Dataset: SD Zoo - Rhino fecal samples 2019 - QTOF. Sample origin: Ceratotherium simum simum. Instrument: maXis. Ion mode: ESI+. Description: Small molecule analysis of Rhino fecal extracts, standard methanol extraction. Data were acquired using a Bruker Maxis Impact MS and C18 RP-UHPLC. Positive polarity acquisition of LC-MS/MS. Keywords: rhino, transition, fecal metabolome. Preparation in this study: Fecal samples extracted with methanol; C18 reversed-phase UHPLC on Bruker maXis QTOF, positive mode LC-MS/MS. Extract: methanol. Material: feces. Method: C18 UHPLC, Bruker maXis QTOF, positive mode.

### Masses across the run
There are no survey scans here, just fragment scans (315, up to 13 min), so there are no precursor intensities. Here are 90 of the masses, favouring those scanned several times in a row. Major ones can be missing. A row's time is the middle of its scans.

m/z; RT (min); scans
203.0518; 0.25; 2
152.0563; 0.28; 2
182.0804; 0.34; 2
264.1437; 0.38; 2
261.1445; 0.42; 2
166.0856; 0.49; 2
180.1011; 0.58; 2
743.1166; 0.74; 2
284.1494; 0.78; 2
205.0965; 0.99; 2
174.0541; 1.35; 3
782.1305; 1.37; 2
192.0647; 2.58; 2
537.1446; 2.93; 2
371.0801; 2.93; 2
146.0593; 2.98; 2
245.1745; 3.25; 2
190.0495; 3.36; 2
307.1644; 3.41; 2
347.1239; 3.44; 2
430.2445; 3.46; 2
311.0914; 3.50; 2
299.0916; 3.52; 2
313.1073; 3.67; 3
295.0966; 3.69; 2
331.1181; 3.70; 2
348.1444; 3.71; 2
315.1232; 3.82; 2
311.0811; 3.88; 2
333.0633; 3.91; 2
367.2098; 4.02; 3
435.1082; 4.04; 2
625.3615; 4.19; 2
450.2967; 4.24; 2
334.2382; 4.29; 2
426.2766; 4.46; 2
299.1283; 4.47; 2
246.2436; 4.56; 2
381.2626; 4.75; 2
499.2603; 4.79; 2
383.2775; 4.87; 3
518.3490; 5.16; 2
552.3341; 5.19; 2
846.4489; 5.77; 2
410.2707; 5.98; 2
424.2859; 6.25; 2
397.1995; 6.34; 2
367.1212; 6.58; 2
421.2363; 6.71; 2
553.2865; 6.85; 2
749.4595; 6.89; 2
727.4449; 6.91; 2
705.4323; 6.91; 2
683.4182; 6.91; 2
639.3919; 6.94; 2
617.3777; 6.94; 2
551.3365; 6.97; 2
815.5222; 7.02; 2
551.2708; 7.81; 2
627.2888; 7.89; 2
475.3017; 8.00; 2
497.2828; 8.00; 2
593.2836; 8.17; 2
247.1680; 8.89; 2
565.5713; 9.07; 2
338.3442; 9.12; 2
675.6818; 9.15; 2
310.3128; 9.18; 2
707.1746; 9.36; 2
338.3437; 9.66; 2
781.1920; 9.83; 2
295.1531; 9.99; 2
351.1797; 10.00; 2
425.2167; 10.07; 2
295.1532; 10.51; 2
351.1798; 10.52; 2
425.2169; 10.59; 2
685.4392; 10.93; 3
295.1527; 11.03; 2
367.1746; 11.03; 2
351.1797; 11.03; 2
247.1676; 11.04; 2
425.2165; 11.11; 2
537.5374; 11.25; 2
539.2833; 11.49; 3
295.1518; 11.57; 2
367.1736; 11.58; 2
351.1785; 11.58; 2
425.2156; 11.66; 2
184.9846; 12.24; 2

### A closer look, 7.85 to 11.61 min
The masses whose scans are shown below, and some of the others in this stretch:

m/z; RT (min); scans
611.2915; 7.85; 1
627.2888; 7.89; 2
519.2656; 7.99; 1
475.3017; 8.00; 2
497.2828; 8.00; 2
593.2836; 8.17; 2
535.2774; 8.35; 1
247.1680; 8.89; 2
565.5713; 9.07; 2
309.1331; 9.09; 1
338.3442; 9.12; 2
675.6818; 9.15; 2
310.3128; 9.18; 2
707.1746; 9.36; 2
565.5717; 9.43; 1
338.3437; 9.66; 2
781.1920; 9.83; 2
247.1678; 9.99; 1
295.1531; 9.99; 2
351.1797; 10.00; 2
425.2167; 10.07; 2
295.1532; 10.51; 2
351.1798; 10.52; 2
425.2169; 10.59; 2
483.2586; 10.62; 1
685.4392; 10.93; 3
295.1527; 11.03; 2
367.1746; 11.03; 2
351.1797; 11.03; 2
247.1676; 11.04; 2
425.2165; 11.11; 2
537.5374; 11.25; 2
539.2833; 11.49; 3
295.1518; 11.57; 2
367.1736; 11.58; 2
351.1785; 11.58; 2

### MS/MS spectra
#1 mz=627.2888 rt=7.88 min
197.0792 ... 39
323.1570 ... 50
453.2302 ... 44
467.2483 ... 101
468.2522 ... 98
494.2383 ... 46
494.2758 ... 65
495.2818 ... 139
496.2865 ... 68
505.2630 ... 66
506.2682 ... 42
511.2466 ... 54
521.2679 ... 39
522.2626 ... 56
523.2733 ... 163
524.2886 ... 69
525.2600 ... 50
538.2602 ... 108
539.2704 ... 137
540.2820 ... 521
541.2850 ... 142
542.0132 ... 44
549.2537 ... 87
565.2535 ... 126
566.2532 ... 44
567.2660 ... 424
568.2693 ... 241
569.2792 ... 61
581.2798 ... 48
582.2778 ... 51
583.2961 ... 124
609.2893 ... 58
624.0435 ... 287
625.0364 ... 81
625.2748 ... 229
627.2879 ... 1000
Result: Neutral losses: CO2 to 583.2961, C2H4O2 to 567.2660.

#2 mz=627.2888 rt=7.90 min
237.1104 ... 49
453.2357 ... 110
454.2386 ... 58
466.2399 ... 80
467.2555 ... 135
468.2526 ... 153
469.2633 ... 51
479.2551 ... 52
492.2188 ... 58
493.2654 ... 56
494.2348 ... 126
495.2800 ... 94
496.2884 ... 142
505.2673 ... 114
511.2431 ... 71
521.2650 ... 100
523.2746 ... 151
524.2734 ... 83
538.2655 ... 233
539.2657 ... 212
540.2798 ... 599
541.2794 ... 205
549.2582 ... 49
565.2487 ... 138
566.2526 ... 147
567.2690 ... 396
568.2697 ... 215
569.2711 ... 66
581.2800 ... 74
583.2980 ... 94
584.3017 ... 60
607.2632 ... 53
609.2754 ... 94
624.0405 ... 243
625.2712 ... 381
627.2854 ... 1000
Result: Neutral losses: H2O to 609.2754, CO2 to 583.2980, C2H4O2 to 567.2690. Tentative formulas, best first: C33H43N2O10+, score 0.28.

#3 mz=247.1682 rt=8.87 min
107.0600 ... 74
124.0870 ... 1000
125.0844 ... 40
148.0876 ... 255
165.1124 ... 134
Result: The ion at 124.0870 would be the monomer if this is a proton-bound dimer. Tentative formulas, best first: C16H23O2+, score 0.56.

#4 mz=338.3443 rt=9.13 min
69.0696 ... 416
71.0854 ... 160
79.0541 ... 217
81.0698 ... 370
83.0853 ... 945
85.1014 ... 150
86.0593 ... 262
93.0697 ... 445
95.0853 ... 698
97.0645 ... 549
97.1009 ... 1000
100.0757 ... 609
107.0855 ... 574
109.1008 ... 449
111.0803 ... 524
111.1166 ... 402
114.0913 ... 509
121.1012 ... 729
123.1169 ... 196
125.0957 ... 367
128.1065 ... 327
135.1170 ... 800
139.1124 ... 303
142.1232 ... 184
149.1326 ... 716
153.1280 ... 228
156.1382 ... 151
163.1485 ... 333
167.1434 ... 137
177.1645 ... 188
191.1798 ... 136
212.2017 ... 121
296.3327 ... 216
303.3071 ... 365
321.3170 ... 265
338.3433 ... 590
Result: Neutral losses: NH3 to 321.3170, H2O + NH3 to 303.3071, C2H2O to 296.3327. Small ions: 167.1434 C11H19O+, 153.1280 C10H17O+, 142.1232 C8H16NO+, 139.1124 C9H15O+, 135.1170 C10H15+, 123.1169 C9H15+, 121.1012 C9H13+, 111.1166 C8H15+, 109.1008 C8H13+, 107.0855 C8H11+, 97.1009 C7H13+, 95.0853 C7H11+, 93.0697 C7H9+, 86.0593 C4H8NO+, 85.1014 C6H13+, 83.0853 C6H11+, 81.0698 C6H9+, 79.0541 C6H7+, 71.0854 C5H11+, 69.0696 C5H9+.

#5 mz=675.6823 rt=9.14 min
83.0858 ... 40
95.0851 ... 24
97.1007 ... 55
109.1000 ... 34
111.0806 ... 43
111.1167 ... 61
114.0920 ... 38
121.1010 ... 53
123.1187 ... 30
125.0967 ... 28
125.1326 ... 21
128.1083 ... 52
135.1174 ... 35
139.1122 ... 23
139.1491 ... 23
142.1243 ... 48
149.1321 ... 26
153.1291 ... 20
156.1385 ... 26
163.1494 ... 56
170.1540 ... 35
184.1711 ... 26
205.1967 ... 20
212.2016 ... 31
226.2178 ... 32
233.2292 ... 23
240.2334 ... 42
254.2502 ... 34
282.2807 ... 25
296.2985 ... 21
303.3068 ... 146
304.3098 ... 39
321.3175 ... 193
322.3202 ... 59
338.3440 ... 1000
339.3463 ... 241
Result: The ion at 338.3440 would be the monomer if this is a proton-bound dimer. Small ions: 121.1010 C9H13+, 111.1167 C8H15+, 97.1007 C7H13+.

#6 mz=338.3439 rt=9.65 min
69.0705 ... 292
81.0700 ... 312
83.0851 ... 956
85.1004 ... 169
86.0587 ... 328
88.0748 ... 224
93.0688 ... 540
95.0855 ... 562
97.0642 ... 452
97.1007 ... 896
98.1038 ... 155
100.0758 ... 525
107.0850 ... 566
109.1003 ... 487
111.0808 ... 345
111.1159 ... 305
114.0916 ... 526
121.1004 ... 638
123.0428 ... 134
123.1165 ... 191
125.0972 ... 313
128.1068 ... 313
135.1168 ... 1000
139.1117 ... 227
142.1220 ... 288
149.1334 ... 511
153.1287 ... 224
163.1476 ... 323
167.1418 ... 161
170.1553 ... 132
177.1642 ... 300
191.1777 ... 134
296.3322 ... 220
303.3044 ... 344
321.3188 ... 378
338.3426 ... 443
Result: Tentatively the lipid FA 22:1 amide (C22H43NO, [M+H]+).
Assigned peaks:
69.0705 C5H9+
81.0700 C6H9+
83.0851 C6H11+
85.1004 C6H13+
86.0587 C4H8NO+
88.0748 C4H10NO+
93.0688 C7H9+
95.0855 C7H11+
97.0642 C6H9O+
97.1007 C7H13+
100.0758 C5H10NO+
107.0850 C8H11+
109.1003 C8H13+
111.0808 C7H11O+
111.1159 C8H15+
114.0916 C6H12NO+
121.1004 C9H13+
123.1165 C9H15+
128.1068 C7H14NO+
135.1168 C10H15+
139.1117 C9H15O+
142.1220 C8H16NO+
163.1476 C12H19+
167.1418 C11H19O+
177.1642 C13H21+
296.3322 C20H42N+
303.3044 C22H39+
338.3426 C22H44NO+ (precursor)

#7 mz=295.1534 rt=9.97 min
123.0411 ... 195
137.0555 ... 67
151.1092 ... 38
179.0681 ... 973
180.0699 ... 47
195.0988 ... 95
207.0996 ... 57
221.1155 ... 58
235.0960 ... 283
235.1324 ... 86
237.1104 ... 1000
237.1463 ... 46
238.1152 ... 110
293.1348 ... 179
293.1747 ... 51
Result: Ion formula probably C14H24NaO5+.

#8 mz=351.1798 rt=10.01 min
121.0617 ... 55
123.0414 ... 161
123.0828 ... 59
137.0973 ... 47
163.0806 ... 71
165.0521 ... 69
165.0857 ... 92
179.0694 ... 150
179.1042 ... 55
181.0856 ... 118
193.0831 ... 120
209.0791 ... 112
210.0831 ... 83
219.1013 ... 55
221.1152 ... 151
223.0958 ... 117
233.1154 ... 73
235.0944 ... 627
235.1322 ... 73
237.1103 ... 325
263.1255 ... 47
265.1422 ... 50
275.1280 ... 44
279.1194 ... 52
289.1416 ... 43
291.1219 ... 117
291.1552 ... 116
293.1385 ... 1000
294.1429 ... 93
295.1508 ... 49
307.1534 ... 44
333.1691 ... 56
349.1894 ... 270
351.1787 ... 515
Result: Ion C17H28NaO6+, likely [M+Na]+ of C17H28O6; structure open.
Assigned peaks:
121.0617 C6H10NaO+
123.0414 C5H8NaO2+
165.0521 C7H10NaO3+
179.0694 C10H11O3+
179.1042 C9H16NaO2+
181.0856 C10H13O3+
193.0831 C9H14NaO3+
223.0958 C12H15O4+
235.0944 C11H16NaO4+
235.1322 C14H19O3+
265.1422 C15H21O4+
291.1552 C15H24NaO4+
351.1787 C17H28NaO6+ (precursor)

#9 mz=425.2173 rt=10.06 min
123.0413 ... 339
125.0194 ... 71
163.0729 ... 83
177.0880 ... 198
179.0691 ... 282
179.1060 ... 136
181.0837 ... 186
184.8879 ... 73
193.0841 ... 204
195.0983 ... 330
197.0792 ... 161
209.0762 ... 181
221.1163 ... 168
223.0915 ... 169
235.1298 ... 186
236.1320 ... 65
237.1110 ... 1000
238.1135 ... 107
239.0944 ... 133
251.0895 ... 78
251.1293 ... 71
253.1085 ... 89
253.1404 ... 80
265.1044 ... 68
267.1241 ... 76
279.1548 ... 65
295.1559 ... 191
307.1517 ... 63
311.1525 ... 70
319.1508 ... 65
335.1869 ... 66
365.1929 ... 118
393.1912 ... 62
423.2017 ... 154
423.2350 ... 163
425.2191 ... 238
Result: Ion C20H34NaO8+, likely [M+Na]+ of C20H34O8; structure open.
Assigned peaks:
123.0413 C5H8NaO2+
125.0194 C4H6NaO3+
163.0729 C8H12NaO2+
177.0880 C9H14NaO2+
179.0691 C10H11O3+
179.1060 C11H15O2+
195.0983 C9H16NaO3+
209.0762 C9H14NaO4+
221.1163 C13H17O3+
223.0915 C10H16NaO4+
235.1298 C12H20NaO3+
237.1110 C13H17O4+
251.0895 C11H16NaO5+
265.1044 C12H18NaO5+
279.1548 C14H24NaO4+
365.1929 C18H30NaO6+

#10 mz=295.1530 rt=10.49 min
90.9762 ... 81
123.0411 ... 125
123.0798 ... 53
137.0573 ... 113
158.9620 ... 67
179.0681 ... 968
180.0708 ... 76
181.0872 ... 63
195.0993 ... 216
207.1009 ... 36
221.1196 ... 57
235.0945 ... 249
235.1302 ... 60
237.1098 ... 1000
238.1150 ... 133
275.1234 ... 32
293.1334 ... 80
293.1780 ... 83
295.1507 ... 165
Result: Ion formula probably C14H24NaO5+.
Assigned peaks:
123.0411 C5H8NaO2+
123.0798 C8H11O+
137.0573 C6H10NaO2+
179.0681 C8H12NaO3+
235.0945 C11H16NaO4+
235.1302 C12H20NaO3+
295.1507 C14H24NaO5+ (precursor)
Possible structures for C14H24O5 [M+Na]+ (probability):
1,2-bis[(4S)-2,2-dimethyl-1,3-dioxolan-4-yl]but-3-en-2-ol, C=CC(O)(CC1COC(C)(C)O1)C1COC(C)(C)O1: 0.16
other: 0.84

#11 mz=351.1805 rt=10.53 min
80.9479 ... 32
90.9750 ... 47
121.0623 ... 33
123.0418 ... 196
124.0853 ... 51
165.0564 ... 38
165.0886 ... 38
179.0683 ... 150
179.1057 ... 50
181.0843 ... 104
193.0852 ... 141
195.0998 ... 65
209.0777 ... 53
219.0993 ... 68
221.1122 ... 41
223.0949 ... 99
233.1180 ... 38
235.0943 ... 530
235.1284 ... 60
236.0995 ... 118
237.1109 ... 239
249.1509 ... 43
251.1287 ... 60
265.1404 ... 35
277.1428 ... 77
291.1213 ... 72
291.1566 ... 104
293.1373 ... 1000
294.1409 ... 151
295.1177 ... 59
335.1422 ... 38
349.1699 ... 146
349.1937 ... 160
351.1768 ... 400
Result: Tentative formulas, best first: C19H27O6+, score 0.17. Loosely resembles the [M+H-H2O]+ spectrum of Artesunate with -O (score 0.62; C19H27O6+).

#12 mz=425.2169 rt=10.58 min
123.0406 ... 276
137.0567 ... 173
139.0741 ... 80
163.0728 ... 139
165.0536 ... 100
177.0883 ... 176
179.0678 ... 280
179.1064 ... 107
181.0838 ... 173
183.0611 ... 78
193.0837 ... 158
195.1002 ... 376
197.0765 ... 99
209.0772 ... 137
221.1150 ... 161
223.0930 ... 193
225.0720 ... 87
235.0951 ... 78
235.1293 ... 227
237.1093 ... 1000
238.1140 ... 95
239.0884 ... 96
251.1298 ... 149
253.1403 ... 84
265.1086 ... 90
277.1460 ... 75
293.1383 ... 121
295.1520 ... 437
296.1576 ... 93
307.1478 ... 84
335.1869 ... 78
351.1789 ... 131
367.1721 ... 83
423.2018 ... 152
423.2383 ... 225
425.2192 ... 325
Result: Ion C20H34NaO8+, likely [M+Na]+ of C20H34O8; structure open.
Assigned peaks:
123.0406 C5H8NaO2+
137.0567 C6H10NaO2+
139.0741 C8H11O2+
163.0728 C8H12NaO2+
165.0536 C9H9O3+
177.0883 C9H14NaO2+
179.0678 C8H12NaO3+
179.1064 C11H15O2+
183.0611 C7H12NaO4+
195.1002 C11H15O3+
197.0765 C8H14NaO4+
209.0772 C9H14NaO4+
223.0930 C10H16NaO4+
225.0720 C9H14NaO5+
235.1293 C12H20NaO3+
307.1478 C15H24NaO5+

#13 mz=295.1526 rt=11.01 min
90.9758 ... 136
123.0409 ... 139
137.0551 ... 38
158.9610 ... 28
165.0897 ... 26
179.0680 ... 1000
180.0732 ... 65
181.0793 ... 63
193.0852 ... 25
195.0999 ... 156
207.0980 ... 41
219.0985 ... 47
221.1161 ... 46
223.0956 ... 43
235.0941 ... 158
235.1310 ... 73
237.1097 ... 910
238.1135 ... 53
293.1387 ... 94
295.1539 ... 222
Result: Ion formula probably C14H24NaO5+.
Assigned peaks:
123.0409 C5H8NaO2+
179.0680 C8H12NaO3+
207.0980 C10H16NaO3+
219.0985 C11H16NaO3+
221.1161 C13H17O3+
235.0941 C11H16NaO4+
Possible structures for C14H24O5 [M+Na]+ (probability):
1,2-bis[(4S)-2,2-dimethyl-1,3-dioxolan-4-yl]but-3-en-2-ol, C=CC(O)(CC1COC(C)(C)O1)C1COC(C)(C)O1: 0.16
other: 0.84

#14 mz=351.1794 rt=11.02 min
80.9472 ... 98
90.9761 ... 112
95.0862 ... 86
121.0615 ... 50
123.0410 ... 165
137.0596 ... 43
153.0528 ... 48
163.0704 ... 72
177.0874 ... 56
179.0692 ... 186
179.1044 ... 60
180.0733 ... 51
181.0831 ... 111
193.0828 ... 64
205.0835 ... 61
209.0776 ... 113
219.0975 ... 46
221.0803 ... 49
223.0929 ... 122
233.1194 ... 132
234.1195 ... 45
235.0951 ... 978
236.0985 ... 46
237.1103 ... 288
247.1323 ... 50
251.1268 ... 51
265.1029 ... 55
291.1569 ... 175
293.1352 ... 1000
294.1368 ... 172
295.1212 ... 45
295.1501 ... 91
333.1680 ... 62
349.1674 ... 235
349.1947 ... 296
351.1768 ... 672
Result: Ion C17H28NaO6+, likely [M+Na]+ of C17H28O6; structure open.
Assigned peaks:
95.0862 C7H11+
121.0615 C6H10NaO+
123.0410 C5H8NaO2+
137.0596 C8H9O2+
177.0874 C9H14NaO2+
179.0692 C10H11O3+
181.0831 C8H14NaO3+
193.0828 C9H14NaO3+
205.0835 C10H14NaO3+
209.0776 C9H14NaO4+
219.0975 C11H16NaO3+
223.0929 C10H16NaO4+
247.1323 C15H19O3+
251.1268 C14H19O4+
265.1029 C12H18NaO5+
295.1501 C14H24NaO5+
333.1680 C17H26NaO5+
351.1768 C17H28NaO6+ (precursor)

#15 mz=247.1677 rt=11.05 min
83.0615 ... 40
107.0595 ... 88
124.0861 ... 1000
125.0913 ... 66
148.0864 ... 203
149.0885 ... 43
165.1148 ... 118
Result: Ion formula probably C12H19N6+.
Assigned peaks:
107.0595 C6H7N2+
124.0861 C6H10N3+
148.0864 C8H10N3+

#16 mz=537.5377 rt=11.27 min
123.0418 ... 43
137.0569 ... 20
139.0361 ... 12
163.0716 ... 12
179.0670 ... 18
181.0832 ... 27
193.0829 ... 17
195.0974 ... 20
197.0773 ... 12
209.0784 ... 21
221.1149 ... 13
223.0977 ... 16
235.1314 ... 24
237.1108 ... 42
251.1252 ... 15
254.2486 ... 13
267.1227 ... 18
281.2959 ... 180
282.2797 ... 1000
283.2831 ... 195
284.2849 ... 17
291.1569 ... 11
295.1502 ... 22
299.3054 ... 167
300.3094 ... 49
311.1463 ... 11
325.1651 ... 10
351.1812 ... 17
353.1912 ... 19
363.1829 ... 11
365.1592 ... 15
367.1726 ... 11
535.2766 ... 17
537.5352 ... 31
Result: Likely N-[2-(hexadecanoylamino)ethyl]hexadecanamide, CCCCCCCCCCCCCCCC(=O)NCCNC(=O)CCCCCCCCCCCCCCC or a close isomer (C34H68N2O2, [M+H]+). Likely class: Fatty Acyls.
Assigned peaks:
281.2959 C18H37N2+
282.2797 C18H36NO+
299.3054 C18H39N2O+
537.5352 C34H69N2O2+ (precursor)

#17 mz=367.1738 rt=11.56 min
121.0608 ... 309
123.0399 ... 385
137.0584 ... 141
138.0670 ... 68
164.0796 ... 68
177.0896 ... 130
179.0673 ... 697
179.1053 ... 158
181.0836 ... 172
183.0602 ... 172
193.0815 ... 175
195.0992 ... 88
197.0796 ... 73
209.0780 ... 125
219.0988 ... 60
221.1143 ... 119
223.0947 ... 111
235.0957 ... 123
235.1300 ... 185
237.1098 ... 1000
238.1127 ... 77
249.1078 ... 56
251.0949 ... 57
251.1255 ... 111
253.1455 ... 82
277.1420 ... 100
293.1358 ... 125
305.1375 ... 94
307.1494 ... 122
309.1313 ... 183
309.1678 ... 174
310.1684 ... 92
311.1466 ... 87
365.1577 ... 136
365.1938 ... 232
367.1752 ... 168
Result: Ion formula probably C17H28NaO7+. A better scan would help confirm this.
Assigned peaks:
121.0608 C6H10NaO+
123.0399 C5H8NaO2+
137.0584 C8H9O2+
177.0896 C11H13O2+
179.0673 C8H12NaO3+
179.1053 C11H15O2+
181.0836 C8H14NaO3+
193.0815 C9H14NaO3+
197.0796 C10H13O4+
209.0780 C9H14NaO4+
219.0988 C11H16NaO3+
221.1143 C11H18NaO3+
235.1300 C12H20NaO3+
249.1078 C12H18NaO4+
307.1494 C15H24NaO5+
367.1752 C17H28NaO7+ (precursor)

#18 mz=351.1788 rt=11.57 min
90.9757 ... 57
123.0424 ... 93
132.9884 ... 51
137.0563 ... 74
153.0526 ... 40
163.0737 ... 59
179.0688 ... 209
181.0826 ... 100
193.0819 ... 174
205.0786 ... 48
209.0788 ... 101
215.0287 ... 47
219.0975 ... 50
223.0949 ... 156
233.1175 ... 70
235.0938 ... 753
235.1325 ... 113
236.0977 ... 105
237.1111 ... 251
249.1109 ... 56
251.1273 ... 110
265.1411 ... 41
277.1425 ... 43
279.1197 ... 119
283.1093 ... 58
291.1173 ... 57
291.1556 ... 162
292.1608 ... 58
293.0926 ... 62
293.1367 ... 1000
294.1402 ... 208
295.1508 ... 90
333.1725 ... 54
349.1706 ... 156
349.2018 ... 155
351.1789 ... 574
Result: Ion C17H28NaO6+, likely [M+Na]+ of C17H28O6; structure open.
Assigned peaks:
137.0563 C6H10NaO2+
163.0737 C10H11O2+
179.0688 C10H11O3+
181.0826 C8H14NaO3+
193.0819 C9H14NaO3+
219.0975 C11H16NaO3+
233.1175 C14H17O3+
235.0938 C11H16NaO4+
235.1325 C14H19O3+
237.1111 C13H17O4+
249.1109 C14H17O4+
251.1273 C14H19O4+
277.1425 C16H21O4+
291.1173 C14H20NaO5+
291.1556 C15H24NaO4+
351.1789 C17H28NaO6+ (precursor)

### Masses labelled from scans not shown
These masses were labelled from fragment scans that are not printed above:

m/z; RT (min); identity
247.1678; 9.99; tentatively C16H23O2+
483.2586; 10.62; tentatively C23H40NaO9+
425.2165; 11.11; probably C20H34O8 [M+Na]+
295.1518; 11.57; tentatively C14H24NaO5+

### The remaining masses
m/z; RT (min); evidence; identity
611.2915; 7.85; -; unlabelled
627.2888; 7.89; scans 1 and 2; unlabelled
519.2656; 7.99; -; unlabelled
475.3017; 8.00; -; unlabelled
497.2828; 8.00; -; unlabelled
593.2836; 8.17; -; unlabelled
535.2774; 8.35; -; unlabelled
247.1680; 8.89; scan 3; unlabelled
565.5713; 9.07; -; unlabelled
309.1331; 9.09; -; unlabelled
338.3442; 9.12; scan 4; unlabelled
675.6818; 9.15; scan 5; unlabelled
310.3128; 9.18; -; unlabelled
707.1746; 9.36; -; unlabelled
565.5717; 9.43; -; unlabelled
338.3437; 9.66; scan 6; tentatively FA 22:1 amide, C22H43NO [M+H]+, usually a lab contaminant
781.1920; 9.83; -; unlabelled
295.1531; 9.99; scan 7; tentatively C14H24NaO5+
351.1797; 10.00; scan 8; probably C17H28O6 [M+Na]+
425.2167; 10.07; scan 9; probably C20H34O8 [M+Na]+
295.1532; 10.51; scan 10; tentatively C14H24NaO5+
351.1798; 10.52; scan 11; unlabelled
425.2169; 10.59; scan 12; probably C20H34O8 [M+Na]+
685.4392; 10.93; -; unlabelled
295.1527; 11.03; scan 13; tentatively C14H24NaO5+
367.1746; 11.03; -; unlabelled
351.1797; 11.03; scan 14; probably C17H28O6 [M+Na]+
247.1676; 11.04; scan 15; tentatively C12H19N6+
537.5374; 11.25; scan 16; likely N-[2-(hexadecanoylamino)ethyl]hexadecanamide or an isomer, C34H68N2O2 [M+H]+, usually a lab contaminant
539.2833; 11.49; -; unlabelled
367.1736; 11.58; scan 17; tentatively C17H28NaO7+
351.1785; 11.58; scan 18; probably C17H28O6 [M+Na]+